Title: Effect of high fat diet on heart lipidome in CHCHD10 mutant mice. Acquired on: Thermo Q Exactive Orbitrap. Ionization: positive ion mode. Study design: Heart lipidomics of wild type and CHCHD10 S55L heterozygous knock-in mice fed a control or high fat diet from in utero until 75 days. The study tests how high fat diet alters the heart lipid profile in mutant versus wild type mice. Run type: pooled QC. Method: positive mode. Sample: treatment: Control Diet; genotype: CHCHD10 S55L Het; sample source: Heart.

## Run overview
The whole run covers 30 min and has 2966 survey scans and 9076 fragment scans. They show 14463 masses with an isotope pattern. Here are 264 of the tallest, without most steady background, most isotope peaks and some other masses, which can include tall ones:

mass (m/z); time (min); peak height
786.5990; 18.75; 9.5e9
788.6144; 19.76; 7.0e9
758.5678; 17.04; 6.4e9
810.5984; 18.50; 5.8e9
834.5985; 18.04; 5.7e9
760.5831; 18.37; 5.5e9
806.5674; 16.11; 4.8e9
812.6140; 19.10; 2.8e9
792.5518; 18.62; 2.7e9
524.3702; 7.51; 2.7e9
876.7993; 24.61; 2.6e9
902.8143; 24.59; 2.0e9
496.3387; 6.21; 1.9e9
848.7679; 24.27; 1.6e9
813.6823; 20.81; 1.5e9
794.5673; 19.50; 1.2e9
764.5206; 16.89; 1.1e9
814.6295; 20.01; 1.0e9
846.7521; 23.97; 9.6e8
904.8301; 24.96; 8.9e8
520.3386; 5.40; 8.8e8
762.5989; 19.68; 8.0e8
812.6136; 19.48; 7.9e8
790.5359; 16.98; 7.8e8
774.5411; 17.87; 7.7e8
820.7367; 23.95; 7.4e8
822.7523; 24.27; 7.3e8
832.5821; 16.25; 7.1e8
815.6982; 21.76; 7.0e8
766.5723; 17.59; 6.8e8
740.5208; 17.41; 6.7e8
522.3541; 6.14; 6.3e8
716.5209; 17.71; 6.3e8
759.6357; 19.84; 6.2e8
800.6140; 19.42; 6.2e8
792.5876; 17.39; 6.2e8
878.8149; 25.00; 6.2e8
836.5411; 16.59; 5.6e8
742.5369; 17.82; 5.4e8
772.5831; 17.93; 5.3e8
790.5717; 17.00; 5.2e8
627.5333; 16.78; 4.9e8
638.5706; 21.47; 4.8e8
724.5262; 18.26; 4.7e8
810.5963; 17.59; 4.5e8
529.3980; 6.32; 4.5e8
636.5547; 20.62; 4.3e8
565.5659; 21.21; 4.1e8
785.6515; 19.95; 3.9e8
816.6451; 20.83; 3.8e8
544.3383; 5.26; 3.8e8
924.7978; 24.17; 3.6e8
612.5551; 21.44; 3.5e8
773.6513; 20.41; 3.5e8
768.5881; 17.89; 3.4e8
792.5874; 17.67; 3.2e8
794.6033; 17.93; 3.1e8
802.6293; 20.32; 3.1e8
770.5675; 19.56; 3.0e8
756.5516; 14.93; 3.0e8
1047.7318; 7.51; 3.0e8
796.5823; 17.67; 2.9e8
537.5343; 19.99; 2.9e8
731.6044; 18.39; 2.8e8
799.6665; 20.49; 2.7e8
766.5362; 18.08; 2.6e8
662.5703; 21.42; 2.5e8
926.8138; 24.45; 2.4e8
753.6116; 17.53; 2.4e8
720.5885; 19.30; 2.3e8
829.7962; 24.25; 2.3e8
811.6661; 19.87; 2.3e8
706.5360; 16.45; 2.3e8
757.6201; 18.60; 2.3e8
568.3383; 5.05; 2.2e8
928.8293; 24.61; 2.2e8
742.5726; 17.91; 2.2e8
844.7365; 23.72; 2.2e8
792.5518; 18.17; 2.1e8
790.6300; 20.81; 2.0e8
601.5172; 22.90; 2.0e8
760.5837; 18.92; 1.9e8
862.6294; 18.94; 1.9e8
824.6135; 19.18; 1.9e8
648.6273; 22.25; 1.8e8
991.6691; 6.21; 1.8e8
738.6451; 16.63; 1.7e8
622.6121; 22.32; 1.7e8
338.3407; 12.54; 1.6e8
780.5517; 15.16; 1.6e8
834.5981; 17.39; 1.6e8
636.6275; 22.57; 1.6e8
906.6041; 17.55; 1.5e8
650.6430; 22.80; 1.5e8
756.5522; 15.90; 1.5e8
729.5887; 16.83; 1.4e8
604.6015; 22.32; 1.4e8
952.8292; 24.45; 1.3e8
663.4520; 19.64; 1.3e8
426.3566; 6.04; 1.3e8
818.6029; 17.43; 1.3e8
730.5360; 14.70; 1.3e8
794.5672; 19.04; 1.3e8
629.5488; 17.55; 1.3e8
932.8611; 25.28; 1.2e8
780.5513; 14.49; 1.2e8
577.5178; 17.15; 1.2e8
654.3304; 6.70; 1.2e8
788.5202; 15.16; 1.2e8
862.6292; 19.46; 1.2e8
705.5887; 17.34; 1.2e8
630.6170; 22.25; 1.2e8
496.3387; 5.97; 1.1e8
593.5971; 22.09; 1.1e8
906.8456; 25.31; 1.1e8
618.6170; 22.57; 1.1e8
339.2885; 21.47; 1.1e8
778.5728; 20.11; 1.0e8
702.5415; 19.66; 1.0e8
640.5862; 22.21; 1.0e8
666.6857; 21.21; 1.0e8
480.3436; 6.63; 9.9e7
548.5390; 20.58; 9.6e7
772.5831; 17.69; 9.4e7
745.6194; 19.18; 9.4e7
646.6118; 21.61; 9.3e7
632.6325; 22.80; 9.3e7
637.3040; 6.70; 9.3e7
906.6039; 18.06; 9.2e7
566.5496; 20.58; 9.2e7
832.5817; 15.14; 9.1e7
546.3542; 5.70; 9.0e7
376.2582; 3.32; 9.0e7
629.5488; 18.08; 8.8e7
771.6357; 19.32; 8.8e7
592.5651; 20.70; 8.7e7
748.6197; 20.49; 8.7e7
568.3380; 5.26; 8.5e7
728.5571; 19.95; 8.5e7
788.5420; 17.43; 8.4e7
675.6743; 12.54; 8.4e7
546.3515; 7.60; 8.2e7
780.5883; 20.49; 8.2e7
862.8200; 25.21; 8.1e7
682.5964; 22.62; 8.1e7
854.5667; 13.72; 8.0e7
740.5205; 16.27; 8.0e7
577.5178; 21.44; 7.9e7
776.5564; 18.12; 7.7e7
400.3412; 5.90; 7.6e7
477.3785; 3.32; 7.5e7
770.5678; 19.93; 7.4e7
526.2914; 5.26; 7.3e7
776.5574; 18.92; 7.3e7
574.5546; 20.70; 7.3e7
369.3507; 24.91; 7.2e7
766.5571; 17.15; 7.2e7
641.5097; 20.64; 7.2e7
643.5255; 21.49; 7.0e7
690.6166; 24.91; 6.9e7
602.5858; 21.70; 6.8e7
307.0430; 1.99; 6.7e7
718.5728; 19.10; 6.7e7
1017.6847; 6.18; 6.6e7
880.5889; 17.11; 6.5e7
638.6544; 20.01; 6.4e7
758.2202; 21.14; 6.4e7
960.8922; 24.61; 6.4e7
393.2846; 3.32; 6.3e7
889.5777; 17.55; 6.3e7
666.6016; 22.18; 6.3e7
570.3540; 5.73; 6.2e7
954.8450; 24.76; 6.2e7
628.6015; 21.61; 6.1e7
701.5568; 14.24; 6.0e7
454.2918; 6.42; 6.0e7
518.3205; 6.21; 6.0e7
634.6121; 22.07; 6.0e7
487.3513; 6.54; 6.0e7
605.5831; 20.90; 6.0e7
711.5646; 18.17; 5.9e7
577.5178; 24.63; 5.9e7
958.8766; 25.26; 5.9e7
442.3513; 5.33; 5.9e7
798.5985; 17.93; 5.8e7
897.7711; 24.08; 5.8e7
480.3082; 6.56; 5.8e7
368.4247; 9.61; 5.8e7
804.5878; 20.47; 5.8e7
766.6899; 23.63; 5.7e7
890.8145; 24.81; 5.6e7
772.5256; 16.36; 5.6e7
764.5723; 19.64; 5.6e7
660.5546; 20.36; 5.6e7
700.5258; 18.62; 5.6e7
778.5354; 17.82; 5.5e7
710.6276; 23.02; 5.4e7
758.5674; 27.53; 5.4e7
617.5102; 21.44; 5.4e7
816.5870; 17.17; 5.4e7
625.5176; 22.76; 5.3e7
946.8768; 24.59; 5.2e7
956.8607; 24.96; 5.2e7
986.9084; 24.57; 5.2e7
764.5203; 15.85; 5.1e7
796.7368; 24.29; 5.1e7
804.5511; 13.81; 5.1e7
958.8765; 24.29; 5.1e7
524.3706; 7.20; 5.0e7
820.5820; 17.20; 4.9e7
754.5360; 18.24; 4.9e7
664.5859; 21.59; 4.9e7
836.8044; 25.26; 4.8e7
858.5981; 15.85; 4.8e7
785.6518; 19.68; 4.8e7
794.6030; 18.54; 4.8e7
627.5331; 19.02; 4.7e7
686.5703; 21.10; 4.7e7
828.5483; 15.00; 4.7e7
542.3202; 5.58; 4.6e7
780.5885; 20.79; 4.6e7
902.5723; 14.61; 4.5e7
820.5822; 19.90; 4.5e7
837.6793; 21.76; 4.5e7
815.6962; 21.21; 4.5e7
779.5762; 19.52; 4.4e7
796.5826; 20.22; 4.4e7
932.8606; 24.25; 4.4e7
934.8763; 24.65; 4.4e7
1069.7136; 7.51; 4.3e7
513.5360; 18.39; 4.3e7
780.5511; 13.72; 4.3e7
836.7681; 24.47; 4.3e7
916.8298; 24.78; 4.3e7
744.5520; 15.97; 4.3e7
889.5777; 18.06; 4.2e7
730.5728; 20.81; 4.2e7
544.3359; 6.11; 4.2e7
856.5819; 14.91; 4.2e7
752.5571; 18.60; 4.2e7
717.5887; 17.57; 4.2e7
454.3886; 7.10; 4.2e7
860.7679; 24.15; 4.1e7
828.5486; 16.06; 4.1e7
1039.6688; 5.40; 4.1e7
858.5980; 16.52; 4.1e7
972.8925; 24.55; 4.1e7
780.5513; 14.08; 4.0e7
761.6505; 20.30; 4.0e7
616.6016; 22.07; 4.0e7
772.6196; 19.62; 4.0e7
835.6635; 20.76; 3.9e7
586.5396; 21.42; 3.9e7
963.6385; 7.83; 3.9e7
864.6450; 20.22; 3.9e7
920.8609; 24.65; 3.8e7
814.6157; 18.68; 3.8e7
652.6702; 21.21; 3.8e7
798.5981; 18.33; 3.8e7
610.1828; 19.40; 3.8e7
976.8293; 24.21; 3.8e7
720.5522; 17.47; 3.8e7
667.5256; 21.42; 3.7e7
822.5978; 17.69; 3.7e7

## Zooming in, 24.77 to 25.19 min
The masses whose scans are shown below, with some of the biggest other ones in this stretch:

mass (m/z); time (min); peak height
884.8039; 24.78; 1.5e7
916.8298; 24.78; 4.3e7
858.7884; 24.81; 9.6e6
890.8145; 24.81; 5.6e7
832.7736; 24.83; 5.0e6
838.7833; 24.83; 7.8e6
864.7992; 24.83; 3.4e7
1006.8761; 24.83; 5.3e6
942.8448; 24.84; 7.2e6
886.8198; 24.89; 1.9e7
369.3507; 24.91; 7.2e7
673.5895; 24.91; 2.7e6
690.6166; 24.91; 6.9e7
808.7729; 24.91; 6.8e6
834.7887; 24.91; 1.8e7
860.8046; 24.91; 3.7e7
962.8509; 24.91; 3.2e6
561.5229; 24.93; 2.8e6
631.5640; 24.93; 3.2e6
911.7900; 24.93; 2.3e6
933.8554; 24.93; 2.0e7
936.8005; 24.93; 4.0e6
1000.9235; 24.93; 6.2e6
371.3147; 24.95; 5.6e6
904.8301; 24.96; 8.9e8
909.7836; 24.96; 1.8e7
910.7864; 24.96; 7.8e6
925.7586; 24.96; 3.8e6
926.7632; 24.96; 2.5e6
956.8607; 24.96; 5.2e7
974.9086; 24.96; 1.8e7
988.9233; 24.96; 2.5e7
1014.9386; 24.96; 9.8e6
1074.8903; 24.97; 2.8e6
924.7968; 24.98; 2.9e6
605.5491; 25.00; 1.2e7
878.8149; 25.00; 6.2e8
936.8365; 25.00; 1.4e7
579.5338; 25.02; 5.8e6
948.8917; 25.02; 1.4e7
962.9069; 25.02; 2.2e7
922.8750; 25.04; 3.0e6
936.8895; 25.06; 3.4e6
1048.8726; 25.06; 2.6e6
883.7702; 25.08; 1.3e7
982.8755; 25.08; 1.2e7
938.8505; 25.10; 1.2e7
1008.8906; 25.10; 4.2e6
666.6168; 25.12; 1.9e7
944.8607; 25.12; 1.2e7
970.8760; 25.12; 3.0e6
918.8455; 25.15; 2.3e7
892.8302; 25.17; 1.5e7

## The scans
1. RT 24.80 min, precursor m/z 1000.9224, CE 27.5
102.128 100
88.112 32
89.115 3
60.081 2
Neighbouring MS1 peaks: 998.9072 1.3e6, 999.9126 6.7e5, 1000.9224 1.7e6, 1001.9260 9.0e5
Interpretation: Tentative composition C64H122NO6+. Estimated probability 0.83.

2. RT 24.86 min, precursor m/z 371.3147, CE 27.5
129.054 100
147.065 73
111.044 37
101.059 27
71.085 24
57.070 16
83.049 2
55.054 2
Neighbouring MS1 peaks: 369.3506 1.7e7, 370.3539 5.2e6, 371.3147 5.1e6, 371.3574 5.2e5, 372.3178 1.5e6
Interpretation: [M+H]+, C22H42O4, CCCCC(CC)COC(=O)CCCCC(=O)OCC(CC)CCCC, Di(2-ethylhexyl) adipate [level 2].
Peaks:
55.054 C4H7+
57.070 C4H9+
71.085 C5H11+
101.059 C5H9O2+
111.044 C6H7O2+
129.054 C6H9O3+
147.065 C6H11O4+

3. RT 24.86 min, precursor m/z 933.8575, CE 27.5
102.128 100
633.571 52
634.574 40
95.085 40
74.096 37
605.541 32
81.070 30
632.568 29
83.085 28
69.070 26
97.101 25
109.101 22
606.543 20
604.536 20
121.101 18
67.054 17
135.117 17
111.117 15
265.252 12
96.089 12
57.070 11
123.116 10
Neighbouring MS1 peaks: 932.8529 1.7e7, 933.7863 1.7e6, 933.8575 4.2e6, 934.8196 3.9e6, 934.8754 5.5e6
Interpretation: The ion is C58H113N2O6+. This ion alone may not settle the call. Estimated probability 0.97.
Peaks:
57.070 C4H9+
67.054 C5H7+
69.070 C5H9+
74.096 C4H12N+
81.070 C6H9+
83.085 C6H11+
95.085 C7H11+
97.101 C7H13+
102.128 C6H16N+
109.101 C8H13+
111.117 C8H15+
121.101 C9H13+
123.116 C9H15+
135.117 C10H15+
265.252 C18H33O+
606.543 C38H72NO4+
634.574 C40H76NO4+

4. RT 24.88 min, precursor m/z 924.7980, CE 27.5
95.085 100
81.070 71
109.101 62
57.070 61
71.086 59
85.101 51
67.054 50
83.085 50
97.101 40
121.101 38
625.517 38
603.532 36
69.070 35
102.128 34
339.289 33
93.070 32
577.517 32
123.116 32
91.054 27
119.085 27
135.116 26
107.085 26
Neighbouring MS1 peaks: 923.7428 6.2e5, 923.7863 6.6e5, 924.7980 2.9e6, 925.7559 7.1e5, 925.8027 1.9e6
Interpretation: The ion is C59H106NO6+. Estimated probability 0.99.
Peaks:
57.070 C4H9+
67.054 C5H7+
69.070 C5H9+
71.086 C5H11+
81.070 C6H9+
83.085 C6H11+
85.101 C6H13+
91.054 C7H7+
93.070 C7H9+
95.085 C7H11+
97.101 C7H13+
107.085 C8H11+
109.101 C8H13+
119.085 C9H11+
121.101 C9H13+
123.116 C9H15+
135.116 C10H15+
339.289 C21H39O3+
577.517 C37H69O4+
603.532 C39H71O4+
625.517 C41H69O4+

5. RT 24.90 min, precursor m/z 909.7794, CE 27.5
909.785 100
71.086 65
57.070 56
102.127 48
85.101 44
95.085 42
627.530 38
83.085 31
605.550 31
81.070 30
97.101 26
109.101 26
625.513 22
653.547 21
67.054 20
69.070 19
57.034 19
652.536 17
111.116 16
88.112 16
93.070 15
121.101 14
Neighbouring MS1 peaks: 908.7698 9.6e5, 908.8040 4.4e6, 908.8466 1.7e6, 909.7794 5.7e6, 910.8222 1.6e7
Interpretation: Low-mass fragments fit 121.101 C9H13+, 111.116 C8H15+, 109.101 C8H13+, 102.127 C6H16N+, 97.101 C7H13+, 95.085 C7H11+, 93.070 C7H9+, 88.112 C5H14N+, 85.101 C6H13+, 83.085 C6H11+, 81.070 C6H9+, 71.086 C5H11+, 69.070 C5H9+, 67.054 C5H7+, 57.070 C4H9+, 57.034 C3H5O+. No formula scored well. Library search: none.

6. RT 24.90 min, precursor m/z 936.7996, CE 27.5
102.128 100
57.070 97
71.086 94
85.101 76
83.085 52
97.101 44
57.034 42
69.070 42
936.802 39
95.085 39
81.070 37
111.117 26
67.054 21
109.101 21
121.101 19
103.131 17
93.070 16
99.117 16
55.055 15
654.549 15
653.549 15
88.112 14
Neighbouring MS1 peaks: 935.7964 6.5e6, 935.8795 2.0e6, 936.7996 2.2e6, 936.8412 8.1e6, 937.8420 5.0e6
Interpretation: Tentative composition C58H107NNaO6+. This ion alone may not settle the call. Estimated probability 0.79. The spectrum may be mixed.
Peaks:
55.055 C4H7+
57.034 C3H5O+
57.070 C4H9+
67.054 C5H7+
69.070 C5H9+
71.086 C5H11+
81.070 C6H9+
83.085 C6H11+
85.101 C6H13+
88.112 C5H14N+
93.070 C7H9+
95.085 C7H11+
97.101 C7H13+
99.117 C7H15+
102.128 C6H16N+
109.101 C8H13+
111.117 C8H15+
121.101 C9H13+
936.802 precursor

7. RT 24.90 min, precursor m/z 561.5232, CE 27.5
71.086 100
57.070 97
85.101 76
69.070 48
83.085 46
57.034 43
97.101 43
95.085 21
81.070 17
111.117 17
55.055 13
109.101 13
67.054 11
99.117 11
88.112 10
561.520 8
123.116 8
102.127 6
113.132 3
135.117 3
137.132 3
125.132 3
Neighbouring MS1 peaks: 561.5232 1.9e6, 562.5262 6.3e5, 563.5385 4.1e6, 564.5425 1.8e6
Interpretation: Tentative composition C37H69O3+. Estimated probability 0.70.
Peaks:
55.055 C4H7+
57.034 C3H5O+
57.070 C4H9+
67.054 C5H7+
69.070 C5H9+
71.086 C5H11+
81.070 C6H9+
83.085 C6H11+
85.101 C6H13+
95.085 C7H11+
97.101 C7H13+
99.117 C7H15+
109.101 C8H13+
111.117 C8H15+
123.116 C9H15+
561.520 precursor

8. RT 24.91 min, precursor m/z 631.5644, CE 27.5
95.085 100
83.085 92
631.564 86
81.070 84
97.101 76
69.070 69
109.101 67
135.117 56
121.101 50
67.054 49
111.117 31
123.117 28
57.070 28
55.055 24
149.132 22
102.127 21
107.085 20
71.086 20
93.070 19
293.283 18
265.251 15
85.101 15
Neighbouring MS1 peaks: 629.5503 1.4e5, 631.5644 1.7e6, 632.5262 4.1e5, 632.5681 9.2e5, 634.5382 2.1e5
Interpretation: Likely formula C41H76O5 ([M+H-H2O]+, ion C41H75O4+). Estimated probability 0.92.
Peaks:
55.055 C4H7+
57.070 C4H9+
67.054 C5H7+
69.070 C5H9+
71.086 C5H11+
81.070 C6H9+
83.085 C6H11+
85.101 C6H13+
93.070 C7H9+
95.085 C7H11+
97.101 C7H13+
107.085 C8H11+
109.101 C8H13+
111.117 C8H15+
121.101 C9H13+
123.117 C9H15+
135.117 C10H15+
149.132 C11H17+
265.251 C18H33O+
293.283 C20H37O+
631.564 precursor

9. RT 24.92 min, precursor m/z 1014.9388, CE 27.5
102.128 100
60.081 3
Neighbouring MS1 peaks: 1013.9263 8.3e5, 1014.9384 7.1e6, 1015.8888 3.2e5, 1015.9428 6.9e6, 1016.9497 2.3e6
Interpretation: Tentative composition C65H124NO6+. A better scan would help confirm this. Estimated probability 0.87.

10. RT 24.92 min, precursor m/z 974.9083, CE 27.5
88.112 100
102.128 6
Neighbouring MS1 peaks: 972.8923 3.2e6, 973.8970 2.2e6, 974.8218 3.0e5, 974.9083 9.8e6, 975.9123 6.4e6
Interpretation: Tentative composition C62H120NO6+. Estimated probability 0.89.

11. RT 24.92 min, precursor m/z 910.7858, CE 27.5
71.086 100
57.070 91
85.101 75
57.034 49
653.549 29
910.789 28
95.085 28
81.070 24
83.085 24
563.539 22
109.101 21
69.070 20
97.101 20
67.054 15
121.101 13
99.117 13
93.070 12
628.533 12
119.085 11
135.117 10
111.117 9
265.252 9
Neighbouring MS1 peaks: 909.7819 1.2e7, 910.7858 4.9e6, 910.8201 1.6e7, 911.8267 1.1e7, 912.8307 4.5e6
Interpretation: Tentative composition C57H106NaO6+. The spectrum may be mixed.

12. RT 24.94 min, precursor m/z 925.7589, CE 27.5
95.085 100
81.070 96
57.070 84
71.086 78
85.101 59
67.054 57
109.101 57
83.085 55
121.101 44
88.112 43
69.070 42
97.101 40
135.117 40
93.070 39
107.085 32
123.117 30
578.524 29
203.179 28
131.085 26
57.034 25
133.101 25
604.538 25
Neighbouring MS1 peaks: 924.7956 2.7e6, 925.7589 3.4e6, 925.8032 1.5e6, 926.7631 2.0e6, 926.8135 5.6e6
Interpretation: Tentative composition C57H106KO6+.
Peaks:
57.034 C3H5O+
57.070 C4H9+
67.054 C5H7+
69.070 C5H9+
71.086 C5H11+
81.070 C6H9+
83.085 C6H11+
85.101 C6H13+
93.070 C7H9+
95.085 C7H11+
97.101 C7H13+
107.085 C8H11+
109.101 C8H13+
121.101 C9H13+
123.117 C9H15+
131.085 C10H11+
133.101 C10H13+
135.117 C10H15+
203.179 C15H23+

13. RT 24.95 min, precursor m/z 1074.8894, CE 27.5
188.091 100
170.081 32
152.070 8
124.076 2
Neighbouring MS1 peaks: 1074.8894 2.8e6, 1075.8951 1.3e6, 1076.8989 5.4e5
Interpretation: Low-mass fragments fit 170.081 C8H12NO3+, 152.070 C8H10NO2+. No formula scored well. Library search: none.

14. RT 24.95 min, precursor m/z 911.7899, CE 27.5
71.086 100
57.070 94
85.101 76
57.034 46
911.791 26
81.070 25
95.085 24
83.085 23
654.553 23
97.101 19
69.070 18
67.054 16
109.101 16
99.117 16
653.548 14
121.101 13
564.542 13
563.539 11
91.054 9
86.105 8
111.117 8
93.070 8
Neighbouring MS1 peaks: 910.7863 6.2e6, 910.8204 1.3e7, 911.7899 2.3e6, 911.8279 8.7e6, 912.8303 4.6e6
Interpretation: Tentative composition C57H106NaO6+. The spectrum may be mixed.

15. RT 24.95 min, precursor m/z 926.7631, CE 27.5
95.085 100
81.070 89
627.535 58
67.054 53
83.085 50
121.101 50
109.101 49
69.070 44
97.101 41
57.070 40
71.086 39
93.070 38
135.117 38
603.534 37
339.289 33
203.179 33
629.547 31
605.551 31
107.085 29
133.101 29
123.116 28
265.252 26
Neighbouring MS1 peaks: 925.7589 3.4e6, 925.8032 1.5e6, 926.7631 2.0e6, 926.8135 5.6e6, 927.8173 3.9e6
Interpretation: Low-mass fragments fit 135.117 C10H15+, 133.101 C10H13+, 123.116 C9H15+, 121.101 C9H13+, 109.101 C8H13+, 107.085 C8H11+, 97.101 C7H13+, 95.085 C7H11+, 93.070 C7H9+, 83.085 C6H11+, 81.070 C6H9+, 71.086 C5H11+, 69.070 C5H9+, 67.054 C5H7+, 57.070 C4H9+. No formula scored well. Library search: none. The spectrum may be mixed.

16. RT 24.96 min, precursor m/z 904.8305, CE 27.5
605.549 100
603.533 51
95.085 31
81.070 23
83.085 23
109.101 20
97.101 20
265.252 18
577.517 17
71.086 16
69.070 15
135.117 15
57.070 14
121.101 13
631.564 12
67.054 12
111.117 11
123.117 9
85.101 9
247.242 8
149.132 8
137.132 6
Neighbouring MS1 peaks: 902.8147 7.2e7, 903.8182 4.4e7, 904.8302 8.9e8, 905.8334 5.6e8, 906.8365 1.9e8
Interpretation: Elutes with scan 12, and the two masses fit one molecule, C57H106O6, as [M+K]+ there and [M+NH4]+ here. Level 3: TG 54:2 | C57H106O6 | [M+NH4]+.
Peaks:
57.070 C4H9+
67.054 C5H7+
69.070 C5H9+
71.086 C5H11+
81.070 C6H9+
83.085 C6H11+
85.101 C6H13+
95.085 C7H11+
97.101 C7H13+
109.101 C8H13+
111.117 C8H15+
121.101 C9H13+
123.117 C9H15+
135.117 C10H15+
137.132 C10H17+
149.132 C11H17+
247.242 C18H31+
265.252 C18H33O+
577.517 C37H69O4+
603.533 C39H71O4+
605.549 C39H73O4+
631.564 C41H75O4+

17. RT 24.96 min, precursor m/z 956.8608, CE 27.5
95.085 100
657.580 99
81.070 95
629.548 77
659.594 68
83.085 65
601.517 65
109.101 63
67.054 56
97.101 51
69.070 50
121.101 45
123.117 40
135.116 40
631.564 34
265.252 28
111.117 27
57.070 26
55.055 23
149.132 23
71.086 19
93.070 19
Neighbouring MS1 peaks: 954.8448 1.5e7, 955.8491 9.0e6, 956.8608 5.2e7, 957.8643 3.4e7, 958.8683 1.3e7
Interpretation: The ion is C61H114NO6+. Estimated probability 1.00.
Peaks:
55.055 C4H7+
57.070 C4H9+
67.054 C5H7+
69.070 C5H9+
71.086 C5H11+
81.070 C6H9+
83.085 C6H11+
93.070 C7H9+
95.085 C7H11+
97.101 C7H13+
109.101 C8H13+
111.117 C8H15+
121.101 C9H13+
123.117 C9H15+
135.116 C10H15+
149.132 C11H17+
265.252 C18H33O+
601.517 C39H69O4+
629.548 C41H73O4+
631.564 C41H75O4+
657.580 C43H77O4+
659.594 C43H79O4+

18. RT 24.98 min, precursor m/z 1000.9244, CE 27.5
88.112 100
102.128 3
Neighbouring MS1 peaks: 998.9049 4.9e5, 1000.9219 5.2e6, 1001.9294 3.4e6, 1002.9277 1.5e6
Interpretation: Tentative composition C64H122NO6+. A better scan would help confirm this. Estimated probability 0.82.

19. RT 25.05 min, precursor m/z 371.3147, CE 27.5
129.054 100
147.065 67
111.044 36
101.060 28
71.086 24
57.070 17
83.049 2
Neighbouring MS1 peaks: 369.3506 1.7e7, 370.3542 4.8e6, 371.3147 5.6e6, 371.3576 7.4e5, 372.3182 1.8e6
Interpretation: Putatively Di(2-ethylhexyl) adipate (C22H42O4, [M+H]+): CCCCC(CC)COC(=O)CCCCC(=O)OCC(CC)CCCC.
Peaks:
57.070 C4H9+
71.086 C5H11+
101.060 C5H9O2+
111.044 C6H7O2+
129.054 C6H9O3+
147.065 C6H11O4+

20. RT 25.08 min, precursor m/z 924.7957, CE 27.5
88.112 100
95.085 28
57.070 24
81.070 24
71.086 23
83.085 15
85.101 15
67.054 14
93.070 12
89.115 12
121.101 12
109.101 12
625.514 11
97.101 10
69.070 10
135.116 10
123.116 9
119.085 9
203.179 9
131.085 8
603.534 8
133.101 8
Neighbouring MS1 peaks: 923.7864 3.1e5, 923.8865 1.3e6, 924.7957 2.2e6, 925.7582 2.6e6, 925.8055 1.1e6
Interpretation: The ion is C59H106NO6+. Estimated probability 1.00.
Peaks:
57.070 C4H9+
67.054 C5H7+
69.070 C5H9+
71.086 C5H11+
81.070 C6H9+
83.085 C6H11+
85.101 C6H13+
93.070 C7H9+
95.085 C7H11+
97.101 C7H13+
109.101 C8H13+
119.085 C9H11+
121.101 C9H13+
123.116 C9H15+
131.085 C10H11+
133.101 C10H13+
135.116 C10H15+
203.179 C15H23+
603.534 C39H71O4+

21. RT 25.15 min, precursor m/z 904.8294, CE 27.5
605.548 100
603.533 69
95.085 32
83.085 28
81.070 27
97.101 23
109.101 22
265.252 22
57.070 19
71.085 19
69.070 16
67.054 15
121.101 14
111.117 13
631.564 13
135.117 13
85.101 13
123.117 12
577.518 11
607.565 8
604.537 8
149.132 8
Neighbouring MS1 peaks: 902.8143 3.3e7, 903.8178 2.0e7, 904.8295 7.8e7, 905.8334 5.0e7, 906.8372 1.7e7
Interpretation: This mass peaks at the same time as that of scan 12, and together they fit one molecule, C57H106O6, as [M+K]+ there and [M+NH4]+ here. [M+NH4]+ of TG 54:2, C57H106O6 (rule-based lipid annotation).
Peaks:
57.070 C4H9+
67.054 C5H7+
69.070 C5H9+
71.085 C5H11+
81.070 C6H9+
83.085 C6H11+
85.101 C6H13+
95.085 C7H11+
97.101 C7H13+
109.101 C8H13+
111.117 C8H15+
121.101 C9H13+
123.117 C9H15+
135.117 C10H15+
149.132 C11H17+
265.252 C18H33O+
577.518 C37H69O4+
603.533 C39H71O4+
605.548 C39H73O4+
607.565 C39H75O4+
631.564 C41H75O4+

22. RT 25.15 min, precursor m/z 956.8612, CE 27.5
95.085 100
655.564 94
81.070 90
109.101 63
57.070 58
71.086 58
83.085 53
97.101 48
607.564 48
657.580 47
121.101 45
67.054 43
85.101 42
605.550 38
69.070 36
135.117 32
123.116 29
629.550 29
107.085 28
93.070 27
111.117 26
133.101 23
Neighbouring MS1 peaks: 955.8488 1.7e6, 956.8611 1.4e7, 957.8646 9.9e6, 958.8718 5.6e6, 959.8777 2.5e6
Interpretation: The ion is C61H114NO6+. Estimated probability 1.00. Likely class: Glycerolipids.
Peaks:
57.070 C4H9+
67.054 C5H7+
69.070 C5H9+
71.086 C5H11+
81.070 C6H9+
83.085 C6H11+
85.101 C6H13+
93.070 C7H9+
95.085 C7H11+
97.101 C7H13+
107.085 C8H11+
109.101 C8H13+
111.117 C8H15+
121.101 C9H13+
123.116 C9H15+
133.101 C10H13+
135.117 C10H15+
605.550 C39H73O4+
607.564 C39H75O4+
629.550 C41H73O4+
655.564 C43H75O4+
657.580 C43H77O4+

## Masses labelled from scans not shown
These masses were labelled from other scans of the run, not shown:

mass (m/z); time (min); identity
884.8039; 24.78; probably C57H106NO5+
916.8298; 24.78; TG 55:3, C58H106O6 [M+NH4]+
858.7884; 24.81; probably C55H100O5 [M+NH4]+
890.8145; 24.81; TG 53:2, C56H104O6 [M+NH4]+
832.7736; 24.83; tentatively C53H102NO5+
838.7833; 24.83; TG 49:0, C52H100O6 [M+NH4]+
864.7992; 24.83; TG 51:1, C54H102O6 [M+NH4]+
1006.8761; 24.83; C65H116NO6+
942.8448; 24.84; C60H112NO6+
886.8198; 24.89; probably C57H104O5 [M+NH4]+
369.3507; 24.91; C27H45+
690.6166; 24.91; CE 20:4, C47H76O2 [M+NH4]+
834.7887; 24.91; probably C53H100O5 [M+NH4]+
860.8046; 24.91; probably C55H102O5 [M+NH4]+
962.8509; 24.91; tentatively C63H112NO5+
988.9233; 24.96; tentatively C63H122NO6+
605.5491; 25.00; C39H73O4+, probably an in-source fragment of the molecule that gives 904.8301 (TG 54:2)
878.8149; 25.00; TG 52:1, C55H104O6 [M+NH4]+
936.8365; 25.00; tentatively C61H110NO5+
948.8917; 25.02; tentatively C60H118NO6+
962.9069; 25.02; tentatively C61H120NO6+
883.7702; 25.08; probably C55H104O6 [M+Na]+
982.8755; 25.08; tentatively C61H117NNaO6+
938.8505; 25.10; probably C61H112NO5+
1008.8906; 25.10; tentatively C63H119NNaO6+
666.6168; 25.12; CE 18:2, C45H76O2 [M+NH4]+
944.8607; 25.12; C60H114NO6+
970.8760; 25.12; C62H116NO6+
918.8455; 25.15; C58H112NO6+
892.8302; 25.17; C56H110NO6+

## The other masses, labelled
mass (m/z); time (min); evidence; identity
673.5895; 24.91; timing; probably [M+H]+ of the molecule that gives 690.6166 (CE 20:4)
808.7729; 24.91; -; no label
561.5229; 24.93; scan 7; tentatively C37H69O3+
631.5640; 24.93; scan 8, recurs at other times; probably C41H76O5 [M+H-H2O]+ (perhaps background, or a peak's tail)
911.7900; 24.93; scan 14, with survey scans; probably an isotope peak of 909.7836
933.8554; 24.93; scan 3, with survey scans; probably an isotope peak of 930.8453, and not the ion that its scan alone suggests
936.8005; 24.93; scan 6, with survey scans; probably an isotope peak of 935.7994, and not the ion that its scan alone suggests
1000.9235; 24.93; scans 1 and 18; tentatively C64H122NO6+
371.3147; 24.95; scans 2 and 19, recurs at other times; putatively Di(2-ethylhexyl) adipate, C22H42O4 [M+H]+, usually a lab contaminant (perhaps background, or a peak's tail)
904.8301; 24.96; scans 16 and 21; TG 54:2, C57H106O6 [M+NH4]+
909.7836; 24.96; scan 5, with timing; probably [M+Na]+ of the molecule that gives 904.8301 (TG 54:2)
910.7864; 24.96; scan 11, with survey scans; probably an isotope peak of 909.7836
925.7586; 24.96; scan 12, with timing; probably [M+K]+ of the molecule that gives 904.8301 (TG 54:2)
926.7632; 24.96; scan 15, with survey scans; probably an isotope peak of 925.7586
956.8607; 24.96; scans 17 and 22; C61H114NO6+
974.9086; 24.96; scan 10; tentatively C62H120NO6+
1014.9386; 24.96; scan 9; tentatively C65H124NO6+
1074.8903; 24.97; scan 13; no label
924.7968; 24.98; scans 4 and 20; C59H106NO6+
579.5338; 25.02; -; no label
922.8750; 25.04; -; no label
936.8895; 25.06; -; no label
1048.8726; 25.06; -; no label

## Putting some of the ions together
- At 24.91 min, 2 masses probably come from one molecule, CE 20:4 (C47H76O2): 690.6166 [M+NH4]+ and 673.5895 [M+H]+.
- At 24.96 min, 4 masses probably come from one molecule, TG 54:2 (C57H106O6): 904.8301 [M+NH4]+, 909.7836 [M+Na]+, 925.7586 [M+K]+ and 605.5491 fragment.